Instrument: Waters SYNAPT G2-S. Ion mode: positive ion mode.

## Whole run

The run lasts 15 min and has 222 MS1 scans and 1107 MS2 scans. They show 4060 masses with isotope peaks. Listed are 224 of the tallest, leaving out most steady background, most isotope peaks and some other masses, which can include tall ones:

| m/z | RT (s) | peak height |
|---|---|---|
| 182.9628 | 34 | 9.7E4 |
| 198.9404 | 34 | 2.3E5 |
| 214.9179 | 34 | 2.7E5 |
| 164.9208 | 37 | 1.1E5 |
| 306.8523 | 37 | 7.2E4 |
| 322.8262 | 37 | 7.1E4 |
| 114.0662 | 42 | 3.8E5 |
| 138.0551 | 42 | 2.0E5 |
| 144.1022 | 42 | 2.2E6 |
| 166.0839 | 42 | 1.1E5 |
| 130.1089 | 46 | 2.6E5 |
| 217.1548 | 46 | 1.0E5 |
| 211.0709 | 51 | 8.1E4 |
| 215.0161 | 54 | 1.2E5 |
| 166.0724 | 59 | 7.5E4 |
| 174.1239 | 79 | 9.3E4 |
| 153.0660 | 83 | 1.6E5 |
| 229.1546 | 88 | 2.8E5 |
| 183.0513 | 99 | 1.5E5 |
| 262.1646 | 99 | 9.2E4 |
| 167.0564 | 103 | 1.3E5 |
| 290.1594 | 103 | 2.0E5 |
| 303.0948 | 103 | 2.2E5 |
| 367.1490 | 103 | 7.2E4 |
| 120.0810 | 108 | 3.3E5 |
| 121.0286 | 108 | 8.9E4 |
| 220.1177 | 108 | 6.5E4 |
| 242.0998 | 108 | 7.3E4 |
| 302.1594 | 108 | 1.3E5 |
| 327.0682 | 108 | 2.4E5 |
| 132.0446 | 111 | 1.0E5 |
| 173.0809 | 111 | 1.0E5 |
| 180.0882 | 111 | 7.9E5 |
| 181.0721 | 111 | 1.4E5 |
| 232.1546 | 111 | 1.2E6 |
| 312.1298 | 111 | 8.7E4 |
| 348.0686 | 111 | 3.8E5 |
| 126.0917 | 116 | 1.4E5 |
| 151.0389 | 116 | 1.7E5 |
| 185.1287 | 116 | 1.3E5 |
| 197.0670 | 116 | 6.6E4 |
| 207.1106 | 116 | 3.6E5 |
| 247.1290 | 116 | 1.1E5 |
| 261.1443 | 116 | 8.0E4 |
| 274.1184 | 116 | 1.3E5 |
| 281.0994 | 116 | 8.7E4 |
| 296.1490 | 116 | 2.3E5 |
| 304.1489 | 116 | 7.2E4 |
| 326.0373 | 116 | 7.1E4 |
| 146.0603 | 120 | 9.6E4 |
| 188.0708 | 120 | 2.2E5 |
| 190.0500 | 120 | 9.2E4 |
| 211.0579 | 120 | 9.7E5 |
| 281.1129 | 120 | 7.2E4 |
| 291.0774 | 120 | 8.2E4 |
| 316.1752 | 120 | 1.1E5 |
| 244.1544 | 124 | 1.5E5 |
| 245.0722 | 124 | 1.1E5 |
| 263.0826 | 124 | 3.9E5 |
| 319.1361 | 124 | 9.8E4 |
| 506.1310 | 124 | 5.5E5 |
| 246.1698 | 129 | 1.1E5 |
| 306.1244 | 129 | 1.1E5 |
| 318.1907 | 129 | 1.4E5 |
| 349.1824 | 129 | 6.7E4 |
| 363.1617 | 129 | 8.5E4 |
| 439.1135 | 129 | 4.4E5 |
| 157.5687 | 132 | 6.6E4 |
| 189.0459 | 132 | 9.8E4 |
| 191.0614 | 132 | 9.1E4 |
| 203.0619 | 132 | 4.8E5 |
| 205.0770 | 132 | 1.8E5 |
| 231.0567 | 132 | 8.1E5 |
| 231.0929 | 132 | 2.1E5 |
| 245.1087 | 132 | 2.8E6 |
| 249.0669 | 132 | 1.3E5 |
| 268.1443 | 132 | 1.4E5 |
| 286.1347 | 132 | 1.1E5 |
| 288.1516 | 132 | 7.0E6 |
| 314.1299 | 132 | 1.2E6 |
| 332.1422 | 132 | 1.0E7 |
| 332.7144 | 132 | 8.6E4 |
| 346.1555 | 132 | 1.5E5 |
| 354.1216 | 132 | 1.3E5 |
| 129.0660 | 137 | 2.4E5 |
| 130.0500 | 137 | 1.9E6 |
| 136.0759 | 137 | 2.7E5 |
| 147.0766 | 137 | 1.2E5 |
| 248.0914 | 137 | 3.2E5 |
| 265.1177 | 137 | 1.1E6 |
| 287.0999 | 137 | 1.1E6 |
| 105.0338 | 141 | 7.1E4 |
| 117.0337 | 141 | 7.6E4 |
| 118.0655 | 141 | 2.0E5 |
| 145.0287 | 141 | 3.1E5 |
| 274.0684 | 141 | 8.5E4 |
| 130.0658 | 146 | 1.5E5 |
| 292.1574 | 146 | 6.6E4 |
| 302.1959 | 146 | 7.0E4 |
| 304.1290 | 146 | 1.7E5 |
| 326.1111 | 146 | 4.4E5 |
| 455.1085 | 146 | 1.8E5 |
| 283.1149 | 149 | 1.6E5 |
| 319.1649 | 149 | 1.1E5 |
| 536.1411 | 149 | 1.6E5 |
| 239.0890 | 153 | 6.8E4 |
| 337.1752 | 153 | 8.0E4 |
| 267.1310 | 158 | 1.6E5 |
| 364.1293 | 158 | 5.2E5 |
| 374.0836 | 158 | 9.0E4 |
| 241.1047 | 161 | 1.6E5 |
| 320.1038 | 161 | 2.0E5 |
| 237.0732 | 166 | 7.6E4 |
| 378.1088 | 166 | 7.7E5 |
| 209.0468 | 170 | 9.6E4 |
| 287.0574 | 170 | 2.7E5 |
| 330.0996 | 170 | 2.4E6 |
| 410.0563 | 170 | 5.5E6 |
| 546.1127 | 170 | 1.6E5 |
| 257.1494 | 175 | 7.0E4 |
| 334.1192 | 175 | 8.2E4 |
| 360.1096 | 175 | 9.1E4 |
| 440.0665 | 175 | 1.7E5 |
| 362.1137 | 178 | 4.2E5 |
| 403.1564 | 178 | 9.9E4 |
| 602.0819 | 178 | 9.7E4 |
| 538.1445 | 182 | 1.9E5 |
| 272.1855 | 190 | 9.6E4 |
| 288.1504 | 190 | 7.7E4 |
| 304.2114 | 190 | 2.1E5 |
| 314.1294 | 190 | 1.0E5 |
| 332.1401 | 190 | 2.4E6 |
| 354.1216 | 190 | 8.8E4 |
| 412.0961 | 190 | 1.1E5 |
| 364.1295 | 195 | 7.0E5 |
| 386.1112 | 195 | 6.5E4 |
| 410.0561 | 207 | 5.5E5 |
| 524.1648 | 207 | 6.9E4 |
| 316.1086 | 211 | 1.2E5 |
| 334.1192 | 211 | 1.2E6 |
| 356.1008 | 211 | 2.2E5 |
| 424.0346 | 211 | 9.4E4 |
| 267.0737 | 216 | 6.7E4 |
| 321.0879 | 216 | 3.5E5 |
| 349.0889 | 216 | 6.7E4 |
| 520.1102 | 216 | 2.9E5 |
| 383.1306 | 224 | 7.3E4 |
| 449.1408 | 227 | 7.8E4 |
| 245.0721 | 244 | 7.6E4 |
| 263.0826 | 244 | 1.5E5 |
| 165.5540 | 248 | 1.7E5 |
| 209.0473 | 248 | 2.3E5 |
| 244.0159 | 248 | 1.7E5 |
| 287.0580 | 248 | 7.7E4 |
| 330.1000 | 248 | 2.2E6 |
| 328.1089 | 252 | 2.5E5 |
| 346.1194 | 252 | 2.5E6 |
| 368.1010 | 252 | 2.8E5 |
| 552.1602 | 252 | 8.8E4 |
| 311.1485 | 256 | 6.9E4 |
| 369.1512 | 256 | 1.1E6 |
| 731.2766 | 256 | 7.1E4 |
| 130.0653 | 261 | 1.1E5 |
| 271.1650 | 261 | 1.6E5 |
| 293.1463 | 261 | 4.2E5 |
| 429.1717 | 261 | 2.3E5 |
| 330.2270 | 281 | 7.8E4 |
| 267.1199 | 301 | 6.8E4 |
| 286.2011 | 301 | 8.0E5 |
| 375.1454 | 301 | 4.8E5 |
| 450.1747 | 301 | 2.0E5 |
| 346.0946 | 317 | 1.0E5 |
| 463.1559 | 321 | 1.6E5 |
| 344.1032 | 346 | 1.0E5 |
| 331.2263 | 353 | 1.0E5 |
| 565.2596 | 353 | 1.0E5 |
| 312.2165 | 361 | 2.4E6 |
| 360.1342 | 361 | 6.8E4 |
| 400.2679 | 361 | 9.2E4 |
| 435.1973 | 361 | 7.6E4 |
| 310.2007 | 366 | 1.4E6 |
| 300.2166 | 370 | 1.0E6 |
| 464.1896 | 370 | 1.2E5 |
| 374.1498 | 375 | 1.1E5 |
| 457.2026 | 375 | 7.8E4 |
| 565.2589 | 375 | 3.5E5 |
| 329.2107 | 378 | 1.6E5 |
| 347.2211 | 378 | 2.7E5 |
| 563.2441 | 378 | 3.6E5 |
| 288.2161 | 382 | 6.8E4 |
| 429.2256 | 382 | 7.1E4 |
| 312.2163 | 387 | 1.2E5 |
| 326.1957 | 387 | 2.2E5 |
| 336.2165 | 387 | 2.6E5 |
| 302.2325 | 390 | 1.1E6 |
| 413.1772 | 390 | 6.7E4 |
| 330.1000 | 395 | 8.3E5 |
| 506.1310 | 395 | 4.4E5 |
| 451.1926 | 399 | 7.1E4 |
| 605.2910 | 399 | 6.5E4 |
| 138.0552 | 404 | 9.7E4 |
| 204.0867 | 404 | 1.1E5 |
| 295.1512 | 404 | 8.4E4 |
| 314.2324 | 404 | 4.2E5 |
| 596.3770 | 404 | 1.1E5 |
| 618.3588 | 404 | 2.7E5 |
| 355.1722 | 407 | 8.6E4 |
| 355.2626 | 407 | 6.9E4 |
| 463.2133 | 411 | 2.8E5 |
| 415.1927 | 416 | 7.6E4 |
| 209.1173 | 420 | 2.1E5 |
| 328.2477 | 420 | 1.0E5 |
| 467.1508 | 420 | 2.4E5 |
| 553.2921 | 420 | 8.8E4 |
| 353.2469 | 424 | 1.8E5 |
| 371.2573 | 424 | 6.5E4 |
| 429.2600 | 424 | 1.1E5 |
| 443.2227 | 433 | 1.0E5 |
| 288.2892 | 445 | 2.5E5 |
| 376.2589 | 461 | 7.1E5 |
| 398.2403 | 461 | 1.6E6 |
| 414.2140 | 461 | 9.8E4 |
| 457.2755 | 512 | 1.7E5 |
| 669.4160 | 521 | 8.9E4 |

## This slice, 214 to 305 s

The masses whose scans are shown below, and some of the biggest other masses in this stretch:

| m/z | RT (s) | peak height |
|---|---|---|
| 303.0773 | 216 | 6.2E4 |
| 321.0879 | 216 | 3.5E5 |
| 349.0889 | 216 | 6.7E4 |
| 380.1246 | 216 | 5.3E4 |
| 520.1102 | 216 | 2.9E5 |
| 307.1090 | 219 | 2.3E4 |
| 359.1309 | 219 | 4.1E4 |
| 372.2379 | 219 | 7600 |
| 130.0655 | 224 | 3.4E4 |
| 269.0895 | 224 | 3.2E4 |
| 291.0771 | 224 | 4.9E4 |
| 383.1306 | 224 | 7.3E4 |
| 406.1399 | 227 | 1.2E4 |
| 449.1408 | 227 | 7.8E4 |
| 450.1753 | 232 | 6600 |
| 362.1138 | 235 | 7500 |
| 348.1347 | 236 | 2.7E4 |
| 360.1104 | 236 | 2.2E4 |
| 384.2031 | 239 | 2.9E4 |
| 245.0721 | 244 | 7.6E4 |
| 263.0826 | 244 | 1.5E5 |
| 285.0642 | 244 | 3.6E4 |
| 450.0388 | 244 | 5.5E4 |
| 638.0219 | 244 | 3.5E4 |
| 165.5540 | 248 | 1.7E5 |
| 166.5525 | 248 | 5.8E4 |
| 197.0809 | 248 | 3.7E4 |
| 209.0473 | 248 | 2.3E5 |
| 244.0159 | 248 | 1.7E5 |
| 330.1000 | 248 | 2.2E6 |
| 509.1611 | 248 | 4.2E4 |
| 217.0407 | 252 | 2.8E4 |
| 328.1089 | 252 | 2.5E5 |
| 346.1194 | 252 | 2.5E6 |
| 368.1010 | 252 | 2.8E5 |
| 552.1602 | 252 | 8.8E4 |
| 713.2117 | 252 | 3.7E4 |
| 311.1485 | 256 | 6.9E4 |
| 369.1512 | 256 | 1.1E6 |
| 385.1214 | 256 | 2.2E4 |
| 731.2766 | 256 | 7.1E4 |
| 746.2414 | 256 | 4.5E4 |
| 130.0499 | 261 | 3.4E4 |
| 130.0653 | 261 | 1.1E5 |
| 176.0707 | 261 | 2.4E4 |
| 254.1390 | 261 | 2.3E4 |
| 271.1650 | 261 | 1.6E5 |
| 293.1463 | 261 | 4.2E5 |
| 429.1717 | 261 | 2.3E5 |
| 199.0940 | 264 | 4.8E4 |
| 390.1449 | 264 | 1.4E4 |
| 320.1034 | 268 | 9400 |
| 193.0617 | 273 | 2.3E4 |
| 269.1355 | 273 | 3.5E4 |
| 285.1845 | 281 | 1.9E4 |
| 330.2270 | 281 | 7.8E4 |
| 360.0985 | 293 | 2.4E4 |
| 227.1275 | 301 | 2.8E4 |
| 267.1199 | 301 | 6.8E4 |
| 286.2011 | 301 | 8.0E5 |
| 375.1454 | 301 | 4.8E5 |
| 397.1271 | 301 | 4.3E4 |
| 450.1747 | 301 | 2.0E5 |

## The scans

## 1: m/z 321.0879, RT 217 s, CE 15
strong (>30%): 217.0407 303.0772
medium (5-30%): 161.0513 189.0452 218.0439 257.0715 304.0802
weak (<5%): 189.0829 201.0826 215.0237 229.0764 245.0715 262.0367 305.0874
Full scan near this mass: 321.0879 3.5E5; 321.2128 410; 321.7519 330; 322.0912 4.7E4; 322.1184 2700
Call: Reads as metal adduct ion. (p = 0.70)

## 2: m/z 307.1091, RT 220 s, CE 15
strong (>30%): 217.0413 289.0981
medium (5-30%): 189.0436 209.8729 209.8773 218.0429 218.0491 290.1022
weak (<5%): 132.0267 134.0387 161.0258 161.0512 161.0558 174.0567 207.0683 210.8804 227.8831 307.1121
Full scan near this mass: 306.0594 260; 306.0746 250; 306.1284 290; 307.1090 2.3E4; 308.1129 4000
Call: Likely formula C15H15FN2O4 ([M+H]+, ion C15H16FN2O4+). (p = 0.83). Likely class: Quinolines and derivatives.
Peaks:
  m/z 161.0512 C9H6FN2+
  m/z 161.0558 C5H9N2O4+
  m/z 217.0413 C11H6FN2O2+ loss of C4H10O2
  m/z 289.0981 C15H14FN2O3+ loss of H2O
  m/z 307.1121 C15H16FN2O4+ precursor

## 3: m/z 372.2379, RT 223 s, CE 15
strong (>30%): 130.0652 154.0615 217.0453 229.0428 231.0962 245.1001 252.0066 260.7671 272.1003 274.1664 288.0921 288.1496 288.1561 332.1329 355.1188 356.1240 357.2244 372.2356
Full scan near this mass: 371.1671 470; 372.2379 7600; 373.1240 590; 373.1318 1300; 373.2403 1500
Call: Tentative composition C19H34NO6+. Another ion of the same compound would help confirm this. Some main peaks are unassigned, so the spectrum may be mixed.

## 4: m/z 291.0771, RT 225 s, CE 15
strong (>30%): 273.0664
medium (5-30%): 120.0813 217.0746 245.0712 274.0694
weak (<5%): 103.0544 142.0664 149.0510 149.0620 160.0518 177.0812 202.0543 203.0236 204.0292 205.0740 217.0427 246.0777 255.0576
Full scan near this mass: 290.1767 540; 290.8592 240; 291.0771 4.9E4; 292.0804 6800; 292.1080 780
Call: Tentative composition C14H12FN2O4+. (p = 0.54).
Peaks:
  m/z 177.0812 C10H10FN2+
  m/z 204.0292 C10H6NO4+ loss of C4H6FN
  m/z 245.0712 C13H10FN2O2+ loss of CH2O2
  m/z 273.0664 C14H10FN2O3+ loss of H2O

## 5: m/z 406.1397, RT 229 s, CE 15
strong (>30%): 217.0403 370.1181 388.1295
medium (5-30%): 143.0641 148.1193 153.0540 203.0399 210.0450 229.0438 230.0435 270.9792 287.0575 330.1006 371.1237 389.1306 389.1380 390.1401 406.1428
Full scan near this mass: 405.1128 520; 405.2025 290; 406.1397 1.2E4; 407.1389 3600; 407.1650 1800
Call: C20H19F3N3O3+ fits the precursor's mass; [M+H]+ of C20H18F3N3O3. Structure not assigned.
Peaks:
  m/z 143.0641 C3H9F2N2O2+
  m/z 153.0540 C8H9O3+
  m/z 230.0435 C10H7F3NO2+
  m/z 370.1181 C20H15F3N3O+ loss of 2 H2O
  m/z 388.1295 C20H17F3N3O2+ loss of H2O

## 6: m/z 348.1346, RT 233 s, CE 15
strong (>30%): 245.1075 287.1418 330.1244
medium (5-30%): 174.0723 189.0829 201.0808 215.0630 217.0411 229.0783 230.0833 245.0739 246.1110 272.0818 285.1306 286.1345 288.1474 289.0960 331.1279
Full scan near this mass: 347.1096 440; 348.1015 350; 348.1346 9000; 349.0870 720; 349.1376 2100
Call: Tentative composition C17H19FN3O4+. (p = 0.59). Likely class: Quinolines and derivatives.
Peaks:
  m/z 174.0723 C11H9FN+
  m/z 189.0829 C11H10FN2+
  m/z 201.0808 C12H10FN2+
  m/z 215.0630 C12H8FN2O+
  m/z 245.0739 C13H10FN2O2+
  m/z 245.1075 C14H14FN2O+
  m/z 272.0818 C14H11FN3O2+ loss of C3H8O2
  m/z 286.1345 C16H17FN3O+ loss of CH2O3
  m/z 287.1418 C16H19N2O3+ loss of CFNO
  m/z 289.0960 C15H14FN2O3+ loss of C2H5NO
  m/z 330.1244 C17H17FN3O3+ loss of H2O

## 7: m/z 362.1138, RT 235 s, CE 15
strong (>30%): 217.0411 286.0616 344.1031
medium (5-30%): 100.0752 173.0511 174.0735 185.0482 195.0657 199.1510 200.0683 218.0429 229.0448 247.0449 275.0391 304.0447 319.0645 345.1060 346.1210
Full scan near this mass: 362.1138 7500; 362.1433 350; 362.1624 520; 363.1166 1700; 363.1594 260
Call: Losses from the precursor: H2O to 344.1031.

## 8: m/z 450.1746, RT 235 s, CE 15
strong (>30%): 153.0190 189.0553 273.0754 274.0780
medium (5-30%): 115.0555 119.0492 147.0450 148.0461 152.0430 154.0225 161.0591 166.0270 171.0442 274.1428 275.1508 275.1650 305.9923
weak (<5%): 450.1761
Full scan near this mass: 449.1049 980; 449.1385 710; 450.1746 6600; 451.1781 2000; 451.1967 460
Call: Losses from the precursor: C6H8O6 to 274.1428. Fragments with one fitting formula: 115.0555 C9H7+.

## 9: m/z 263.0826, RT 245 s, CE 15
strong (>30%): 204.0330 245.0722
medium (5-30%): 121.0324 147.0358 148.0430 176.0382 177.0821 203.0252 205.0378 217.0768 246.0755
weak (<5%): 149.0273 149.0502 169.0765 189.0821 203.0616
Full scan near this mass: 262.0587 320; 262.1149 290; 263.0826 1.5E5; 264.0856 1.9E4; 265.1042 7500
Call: Likely formula C13H11FN2O3 ([M+H]+, ion C13H12FN2O3+). (p = 0.84). Likely class: Quinolines and derivatives.
Peaks:
  m/z 147.0358 C8H4FN2+
  m/z 149.0502 C8H6FN2+
  m/z 177.0821 C10H10FN2+ loss of C3H2O3
  m/z 217.0768 C12H10FN2O+ loss of CH2O2
  m/z 245.0722 C13H10FN2O2+ loss of H2O
Candidates for C13H11FN2O3 [M+H]+, with the chance of each:
  Nc1cc2c(cc1F)c(=O)c(C(=O)O)cn2C1CC1, p=24%
  Nc1c(F)ccc2c1c(=O)c(C(=O)O)cn2C1CC1, p=3%
  none of these, p=73%

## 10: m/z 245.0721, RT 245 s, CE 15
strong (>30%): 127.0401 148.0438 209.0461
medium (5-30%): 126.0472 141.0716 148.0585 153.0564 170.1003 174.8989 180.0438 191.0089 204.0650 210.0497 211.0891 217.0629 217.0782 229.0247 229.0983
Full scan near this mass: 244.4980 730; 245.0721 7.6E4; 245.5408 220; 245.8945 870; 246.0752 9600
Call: Elutes with scan 9, whose fragments include this mass, so it may be a piece broken off in the ion source. From this scan alone: Tentative composition C13H10FN2O2+. Another ion of the same compound would help confirm this.

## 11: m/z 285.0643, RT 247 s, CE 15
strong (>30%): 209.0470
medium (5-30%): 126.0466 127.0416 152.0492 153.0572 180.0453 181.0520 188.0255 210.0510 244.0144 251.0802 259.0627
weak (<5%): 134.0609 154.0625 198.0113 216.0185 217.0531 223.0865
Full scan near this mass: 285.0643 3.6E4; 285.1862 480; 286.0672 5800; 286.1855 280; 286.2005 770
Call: Elutes with scan 9, and together they fit one molecule, C13H11FN2O3, as [M+H]+ there and [M+Na]+ here. The ion is then C13H11FN2NaO3+.

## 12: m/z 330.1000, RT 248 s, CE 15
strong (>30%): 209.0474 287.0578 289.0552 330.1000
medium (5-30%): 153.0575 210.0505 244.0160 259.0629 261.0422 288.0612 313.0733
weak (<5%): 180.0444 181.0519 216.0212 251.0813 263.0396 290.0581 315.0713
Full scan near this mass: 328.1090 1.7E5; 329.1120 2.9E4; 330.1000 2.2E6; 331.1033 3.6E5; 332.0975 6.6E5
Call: Likely formula C17H16ClN3O2 ([M+H]+, ion C17H17ClN3O2+). (p = 1.00).
Peaks:
  m/z 209.0474 C10H10ClN2O+
  m/z 244.0160 C13H7ClNO2+ loss of C4H10N2
  m/z 259.0629 C14H12ClN2O+ loss of C3H5NO
  m/z 261.0422 C13H10ClN2O2+ loss of C4H7N
  m/z 287.0578 C15H12ClN2O2+ loss of C2H5N
  m/z 313.0733 C17H14ClN2O2+ loss of NH3
  m/z 330.1000 C17H17ClN3O2+ precursor
Candidates for C17H16ClN3O2 [M+H]+, with the chance of each:
  8-Hydroxyamoxapine, Oc1ccc2c(c1)N=C(N1CCNCC1)c1cc(Cl)ccc1O2, p=13%
  7-Hydroxyamoxapine, Oc1ccc2c(c1)Oc1ccc(Cl)cc1C(N1CCNCC1)=N2, p=13%
  none of these, p=74%

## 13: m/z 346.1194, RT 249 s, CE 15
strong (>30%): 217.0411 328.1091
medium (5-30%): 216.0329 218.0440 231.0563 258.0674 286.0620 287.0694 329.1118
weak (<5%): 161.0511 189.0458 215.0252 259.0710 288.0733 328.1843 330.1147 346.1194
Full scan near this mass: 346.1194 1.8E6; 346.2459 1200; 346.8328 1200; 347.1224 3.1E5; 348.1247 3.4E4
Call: [M+H]+ of C17H16FN3O4, probably 3-oxociprofloxacin, O=C1CN(c2cc3c(cc2F)c(=O)c(C(=O)O)cn3C2CC2)CCN1. (p = 0.71). Likely class: Quinolines and derivatives.
Peaks:
  m/z 286.0620 C14H9FN3O3+ loss of C3H8O
  m/z 328.1091 C17H15FN3O3+ loss of H2O
  m/z 346.1194 C17H17FN3O4+ precursor
Candidates for C17H16FN3O4 [M+H]+, with the chance of each:
  3-oxociprofloxacin, O=C1CN(c2cc3c(cc2F)c(=O)c(C(=O)O)cn3C2CC2)CCN1, p=71%
  none of these, p=29%

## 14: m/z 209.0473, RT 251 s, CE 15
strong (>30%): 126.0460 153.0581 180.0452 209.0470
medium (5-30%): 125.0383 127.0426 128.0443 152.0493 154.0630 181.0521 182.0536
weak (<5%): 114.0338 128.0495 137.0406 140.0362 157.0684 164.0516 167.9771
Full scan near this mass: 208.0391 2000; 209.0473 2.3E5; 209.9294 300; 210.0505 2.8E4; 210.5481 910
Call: Elutes with scan 12, whose fragments include this mass, so it may be a piece broken off in the ion source. From this scan alone: Losses from the precursor: CO to 181.0521. Fragments with one fitting formula: 128.0495 C9H6N+.

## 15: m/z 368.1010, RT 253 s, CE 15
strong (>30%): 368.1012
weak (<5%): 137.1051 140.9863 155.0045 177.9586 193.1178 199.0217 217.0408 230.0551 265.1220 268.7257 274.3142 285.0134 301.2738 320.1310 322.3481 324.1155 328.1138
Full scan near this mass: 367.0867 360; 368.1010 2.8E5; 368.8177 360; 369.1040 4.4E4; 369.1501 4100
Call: Elutes with scan 13, and together they fit one molecule, C17H16FN3O4, as [M+H]+ there and [M+Na]+ here. The ion is then C17H16FN3NaO4+.

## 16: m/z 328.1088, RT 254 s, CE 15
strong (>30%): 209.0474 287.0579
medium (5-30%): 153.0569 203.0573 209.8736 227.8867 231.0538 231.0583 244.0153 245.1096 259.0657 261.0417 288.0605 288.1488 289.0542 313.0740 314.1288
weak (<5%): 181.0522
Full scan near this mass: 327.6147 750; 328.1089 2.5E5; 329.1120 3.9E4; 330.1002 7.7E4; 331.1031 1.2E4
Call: Comes out with scan 13, which has this ion among its fragments, so it may be a piece formed before the scan. Going by this scan only: The ion is C17H15FN3O3+. Another ion of the same compound would help confirm this. Some main peaks are unassigned, so the spectrum may be mixed.

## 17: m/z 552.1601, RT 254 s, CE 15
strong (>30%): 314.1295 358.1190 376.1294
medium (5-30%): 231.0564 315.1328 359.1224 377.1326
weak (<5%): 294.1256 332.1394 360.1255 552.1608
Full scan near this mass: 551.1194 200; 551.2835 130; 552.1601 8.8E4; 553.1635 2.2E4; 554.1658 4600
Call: Tentative composition C24H27FN3O11+. (p = 0.53).
Peaks:
  m/z 314.1295 C17H17FN3O2+
  m/z 552.1608 C24H27FN3O11+ precursor

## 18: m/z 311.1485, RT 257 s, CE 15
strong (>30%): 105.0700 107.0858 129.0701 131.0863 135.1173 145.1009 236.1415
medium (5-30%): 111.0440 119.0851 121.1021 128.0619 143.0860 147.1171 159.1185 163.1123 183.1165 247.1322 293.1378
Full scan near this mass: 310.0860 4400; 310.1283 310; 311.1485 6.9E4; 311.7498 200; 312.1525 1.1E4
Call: Likely formula C16H22O6 ([M+H]+, ion C16H23O6+). (p = 0.88).
Peaks:
  m/z 105.0700 C8H9+
  m/z 107.0858 C8H11+
  m/z 111.0440 C6H7O2+
  m/z 119.0851 C9H11+
  m/z 121.1021 C9H13+
  m/z 129.0701 C10H9+
  m/z 131.0863 C10H11+
  m/z 135.1173 C10H15+
  m/z 143.0860 C11H11+
  m/z 145.1009 C11H13+
  m/z 147.1171 C11H15+
  m/z 163.1123 C11H15O+
  m/z 183.1165 C14H15+
  m/z 247.1322 C15H19O3+ loss of CH2O2 + H2O
  m/z 293.1378 C16H21O5+ loss of H2O

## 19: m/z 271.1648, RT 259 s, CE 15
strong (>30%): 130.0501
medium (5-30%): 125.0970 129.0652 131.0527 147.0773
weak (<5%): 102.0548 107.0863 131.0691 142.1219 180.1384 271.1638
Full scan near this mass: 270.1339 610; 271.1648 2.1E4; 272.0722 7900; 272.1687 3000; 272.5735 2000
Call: Likely formula C13H22N2O4 ([M+H]+, ion C13H23N2O4+). (p = 0.95). Likely class: Carboxylic acids and derivatives.
Peaks:
  m/z 125.0970 C8H13O+
  m/z 129.0652 C5H9N2O2+
  m/z 130.0501 C5H8NO3+
  m/z 142.1219 C8H16NO+
  m/z 147.0773 C5H11N2O3+
  m/z 271.1638 C13H23N2O4+ precursor

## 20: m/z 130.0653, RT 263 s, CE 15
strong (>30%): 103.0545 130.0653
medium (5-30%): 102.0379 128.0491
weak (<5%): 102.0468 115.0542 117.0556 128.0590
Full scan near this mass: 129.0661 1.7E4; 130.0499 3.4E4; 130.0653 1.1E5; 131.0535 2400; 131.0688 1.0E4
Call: The ion is C9H8N+. (p = 0.91).
Peaks:
  m/z 103.0545 C8H7+ loss of HCN

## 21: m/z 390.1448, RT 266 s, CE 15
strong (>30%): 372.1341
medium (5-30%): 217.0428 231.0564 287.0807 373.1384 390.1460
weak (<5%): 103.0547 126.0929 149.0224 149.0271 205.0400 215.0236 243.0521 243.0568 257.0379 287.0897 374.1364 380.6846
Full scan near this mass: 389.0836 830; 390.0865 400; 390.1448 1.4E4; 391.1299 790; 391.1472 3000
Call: Losses from the precursor: H2O to 372.1341. Ranked ion formulas (unconfirmed): C20H19F3N3O2+ 0.10.

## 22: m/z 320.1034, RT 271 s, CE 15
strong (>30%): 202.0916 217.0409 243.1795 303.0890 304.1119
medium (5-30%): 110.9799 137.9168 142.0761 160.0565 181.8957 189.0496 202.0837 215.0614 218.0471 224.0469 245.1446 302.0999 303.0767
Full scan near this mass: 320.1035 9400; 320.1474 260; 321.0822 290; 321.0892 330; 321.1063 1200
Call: Losses from the precursor: NH3 to 303.0767.

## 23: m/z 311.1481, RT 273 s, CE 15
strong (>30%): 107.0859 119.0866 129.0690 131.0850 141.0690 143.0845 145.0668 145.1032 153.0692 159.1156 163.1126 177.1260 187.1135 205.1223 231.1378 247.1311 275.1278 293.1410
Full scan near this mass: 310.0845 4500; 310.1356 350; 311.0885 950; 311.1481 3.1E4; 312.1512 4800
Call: Tentative composition C16H23O6+. (p = 0.90).
Peaks:
  m/z 107.0859 C8H11+
  m/z 119.0866 C9H11+
  m/z 129.0690 C10H9+
  m/z 131.0850 C10H11+
  m/z 141.0690 C11H9+
  m/z 143.0845 C11H11+
  m/z 153.0692 C12H9+
  m/z 159.1156 C12H15+
  m/z 163.1126 C11H15O+
  m/z 177.1260 C12H17O+
  m/z 187.1135 C13H15O+
  m/z 205.1223 C13H17O2+
  m/z 231.1378 C15H19O2+ loss of CH4O4
  m/z 247.1311 C15H19O3+ loss of CH2O2 + H2O
  m/z 275.1278 C16H19O4+ loss of 2 H2O
  m/z 293.1410 C16H21O5+ loss of H2O

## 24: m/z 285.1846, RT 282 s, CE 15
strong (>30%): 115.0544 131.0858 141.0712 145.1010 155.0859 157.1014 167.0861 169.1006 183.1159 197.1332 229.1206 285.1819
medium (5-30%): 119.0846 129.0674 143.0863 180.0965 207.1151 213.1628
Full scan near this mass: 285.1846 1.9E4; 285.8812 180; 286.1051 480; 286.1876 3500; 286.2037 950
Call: The ion is C19H25O2+. (p = 1.00).
Peaks:
  m/z 115.0544 C9H7+
  m/z 119.0846 C9H11+
  m/z 131.0858 C10H11+
  m/z 141.0712 C11H9+
  m/z 143.0863 C11H11+
  m/z 145.1010 C11H13+
  m/z 155.0859 C12H11+
  m/z 157.1014 C12H13+
  m/z 167.0861 C13H11+
  m/z 169.1006 C13H13+
  m/z 183.1159 C14H15+
  m/z 197.1332 C15H17+ loss of C4H8O2
  m/z 213.1628 C16H21+ loss of C3H4O2
  m/z 229.1206 C15H17O2+ loss of C4H8
  m/z 285.1819 C19H25O2+ precursor

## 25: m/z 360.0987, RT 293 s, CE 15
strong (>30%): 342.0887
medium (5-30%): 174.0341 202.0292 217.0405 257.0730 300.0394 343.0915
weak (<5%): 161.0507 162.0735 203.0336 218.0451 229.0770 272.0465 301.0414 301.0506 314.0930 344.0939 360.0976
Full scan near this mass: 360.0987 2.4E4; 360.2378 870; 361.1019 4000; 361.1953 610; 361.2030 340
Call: Losses from the precursor: H2O to 342.0887. Ranked ion formulas (unconfirmed): C17H15FN3O5+ 0.66. If right, neutral C17H14FN3O5, [M+H]+. Under C17H15FN3O5+: assigned ions: 342.0887 C17H13FN3O4+, 301.0506 C16H10FO5+, 300.0394 C14H7FN3O4+, 257.0730 C14H10FN2O2+, 161.0507 C9H6FN2+.

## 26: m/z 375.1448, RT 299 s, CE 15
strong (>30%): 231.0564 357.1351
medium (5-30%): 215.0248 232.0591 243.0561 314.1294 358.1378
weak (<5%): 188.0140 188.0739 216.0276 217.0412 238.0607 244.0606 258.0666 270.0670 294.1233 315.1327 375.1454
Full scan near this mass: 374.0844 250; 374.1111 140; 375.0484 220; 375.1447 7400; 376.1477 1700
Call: Losses from the precursor: H2O to 357.1351. Ranked ion formulas (unconfirmed): C21H19N4O3+ 0.72. If right, neutral C21H18N4O3, [M+H]+. Under C21H19N4O3+: peaks explained: 357.1351 C21H17N4O2+, 314.1294 C20H16N3O+, 238.0607 C13H8N3O2+.

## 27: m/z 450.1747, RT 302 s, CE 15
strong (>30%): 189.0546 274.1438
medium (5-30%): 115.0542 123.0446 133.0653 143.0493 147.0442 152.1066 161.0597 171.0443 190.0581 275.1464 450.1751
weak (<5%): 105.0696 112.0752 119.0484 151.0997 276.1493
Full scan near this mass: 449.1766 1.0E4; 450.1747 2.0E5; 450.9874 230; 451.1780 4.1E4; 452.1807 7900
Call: Likely formula C22H27NO9 ([M+H]+, ion C22H28NO9+). (p = 0.99). Likely class: Organooxygen compounds.
Peaks:
  m/z 115.0542 C9H7+
  m/z 123.0446 C7H7O2+
  m/z 133.0653 C9H9O+
  m/z 143.0493 C10H7O+
  m/z 147.0442 C9H7O2+
  m/z 152.1066 C9H14NO+
  m/z 161.0597 C10H9O2+
  m/z 171.0443 C11H7O2+
  m/z 189.0546 C11H9O3+
  m/z 274.1438 C16H20NO3+
  m/z 450.1751 C22H28NO9+ precursor
Candidates for C22H27NO9 [M+H]+, with the chance of each:
  O=C(O)C1OC(Oc2cc(C=CC=CC(=O)N3CCCCC3)ccc2O)C(O)C(O)C1O, p=17%
  O=C(O)C1OC(Oc2ccc(C=CC=CC(=O)N3CCCCC3)cc2O)C(O)C(O)C1O (in silico), p=6%
  none of these, p=77%

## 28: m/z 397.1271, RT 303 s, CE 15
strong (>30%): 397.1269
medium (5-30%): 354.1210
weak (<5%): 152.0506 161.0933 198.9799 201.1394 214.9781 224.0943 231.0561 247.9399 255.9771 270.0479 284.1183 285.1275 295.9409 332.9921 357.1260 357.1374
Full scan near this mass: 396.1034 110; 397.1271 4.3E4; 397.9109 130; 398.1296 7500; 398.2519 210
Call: Losses from the precursor: HNCO to 354.1210.

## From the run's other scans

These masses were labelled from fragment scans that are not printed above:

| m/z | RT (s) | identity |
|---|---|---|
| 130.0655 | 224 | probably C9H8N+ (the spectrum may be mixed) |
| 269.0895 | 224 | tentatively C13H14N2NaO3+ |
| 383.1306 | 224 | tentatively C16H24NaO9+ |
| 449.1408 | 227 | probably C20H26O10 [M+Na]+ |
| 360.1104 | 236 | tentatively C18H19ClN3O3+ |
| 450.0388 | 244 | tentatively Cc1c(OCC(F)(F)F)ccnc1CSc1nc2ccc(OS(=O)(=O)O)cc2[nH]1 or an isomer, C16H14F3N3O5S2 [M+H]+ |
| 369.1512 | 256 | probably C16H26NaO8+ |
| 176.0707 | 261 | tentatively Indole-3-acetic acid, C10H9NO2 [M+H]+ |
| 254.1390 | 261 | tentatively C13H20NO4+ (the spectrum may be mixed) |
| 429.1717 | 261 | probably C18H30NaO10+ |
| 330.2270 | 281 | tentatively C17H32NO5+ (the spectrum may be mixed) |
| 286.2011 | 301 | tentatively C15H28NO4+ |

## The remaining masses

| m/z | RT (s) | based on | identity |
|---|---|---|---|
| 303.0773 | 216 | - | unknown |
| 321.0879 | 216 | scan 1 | probably a metal adduct ion |
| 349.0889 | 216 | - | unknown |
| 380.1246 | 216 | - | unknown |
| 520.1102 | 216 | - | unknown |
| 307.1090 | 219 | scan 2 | probably C15H15FN2O4 [M+H]+ |
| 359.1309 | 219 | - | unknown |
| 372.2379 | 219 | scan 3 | tentatively C19H34NO6+ (the spectrum may be mixed) |
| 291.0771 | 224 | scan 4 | tentatively C14H12FN2O4+ |
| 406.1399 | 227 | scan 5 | probably C20H18F3N3O3 [M+H]+ |
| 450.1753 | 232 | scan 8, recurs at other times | unknown (perhaps background, or a peak's tail) |
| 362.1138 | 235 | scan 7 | unknown |
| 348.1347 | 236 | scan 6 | tentatively C17H19FN3O4+ |
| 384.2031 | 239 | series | probably an ethoxylated polymer, one of a series with steps of C2H4O |
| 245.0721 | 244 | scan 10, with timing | C13H10FN2O2+, probably an in-source fragment of the molecule that gives 263.0826 (C13H11FN2O3) |
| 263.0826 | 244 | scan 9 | probably C13H11FN2O3 [M+H]+ |
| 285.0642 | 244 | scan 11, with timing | probably [M+Na]+ of the molecule that gives 263.0826 (C13H11FN2O3) |
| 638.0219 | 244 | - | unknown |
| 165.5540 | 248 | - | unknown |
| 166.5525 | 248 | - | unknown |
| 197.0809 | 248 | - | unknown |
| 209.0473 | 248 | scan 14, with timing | probably an in-source fragment of the molecule that gives 330.1000 (C17H16ClN3O2) |
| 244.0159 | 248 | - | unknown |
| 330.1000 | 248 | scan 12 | probably C17H16ClN3O2 [M+H]+ |
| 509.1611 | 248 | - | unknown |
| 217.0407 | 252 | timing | probably an in-source fragment of the molecule that gives 346.1194 (likely 3-oxociprofloxacin) |
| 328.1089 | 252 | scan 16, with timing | C17H15FN3O3+, probably an in-source fragment of the molecule that gives 346.1194 (likely 3-oxociprofloxacin) |
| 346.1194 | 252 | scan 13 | likely 3-oxociprofloxacin, C17H16FN3O4 [M+H]+ |
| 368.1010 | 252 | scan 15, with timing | probably [M+Na]+ of the molecule that gives 346.1194 (likely 3-oxociprofloxacin) |
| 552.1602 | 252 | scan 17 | tentatively C24H27FN3O11+ |
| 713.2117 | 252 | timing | probably [2M+Na]+ of the molecule that gives 346.1194 (likely 3-oxociprofloxacin) |
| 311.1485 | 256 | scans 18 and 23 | probably C16H22O6 [M+H]+ |
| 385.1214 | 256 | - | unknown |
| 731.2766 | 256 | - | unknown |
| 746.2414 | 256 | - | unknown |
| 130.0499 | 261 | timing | probably an in-source fragment of the molecule that gives 271.1650 (C13H22N2O4) |
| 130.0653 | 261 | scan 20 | C9H8N+ |
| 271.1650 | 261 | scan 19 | probably C13H22N2O4 [M+H]+ |
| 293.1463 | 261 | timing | probably [M+Na]+ of the molecule that gives 271.1650 (C13H22N2O4) |
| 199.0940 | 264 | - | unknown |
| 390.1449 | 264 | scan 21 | unknown |
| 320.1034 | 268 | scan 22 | unknown |
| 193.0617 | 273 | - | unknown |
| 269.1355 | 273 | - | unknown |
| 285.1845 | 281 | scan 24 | C19H25O2+ |
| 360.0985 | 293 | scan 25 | unknown |
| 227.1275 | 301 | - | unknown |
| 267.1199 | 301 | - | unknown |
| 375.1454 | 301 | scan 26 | unknown |
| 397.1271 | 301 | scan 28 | unknown |
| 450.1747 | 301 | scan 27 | probably C22H27NO9 [M+H]+ |

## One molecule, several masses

- At 244 s, 3 masses probably come from one molecule, C13H11FN2O3: 263.0826 [M+H]+, 285.0642 [M+Na]+ and 245.0721 fragment.
- At 248 s, 2 masses probably come from one molecule, C17H16ClN3O2: 330.1000 [M+H]+ and 209.0473 fragment.
- At 252 s, 5 masses probably come from one molecule, likely 3-oxociprofloxacin (C17H16FN3O4): 346.1194 [M+H]+, 368.1010 [M+Na]+, 713.2117 [2M+Na]+, 217.0407 fragment and 328.1089 fragment.
- At 261 s, 3 masses probably come from one molecule, C13H22N2O4: 271.1650 [M+H]+, 293.1463 [M+Na]+ and 130.0499 fragment.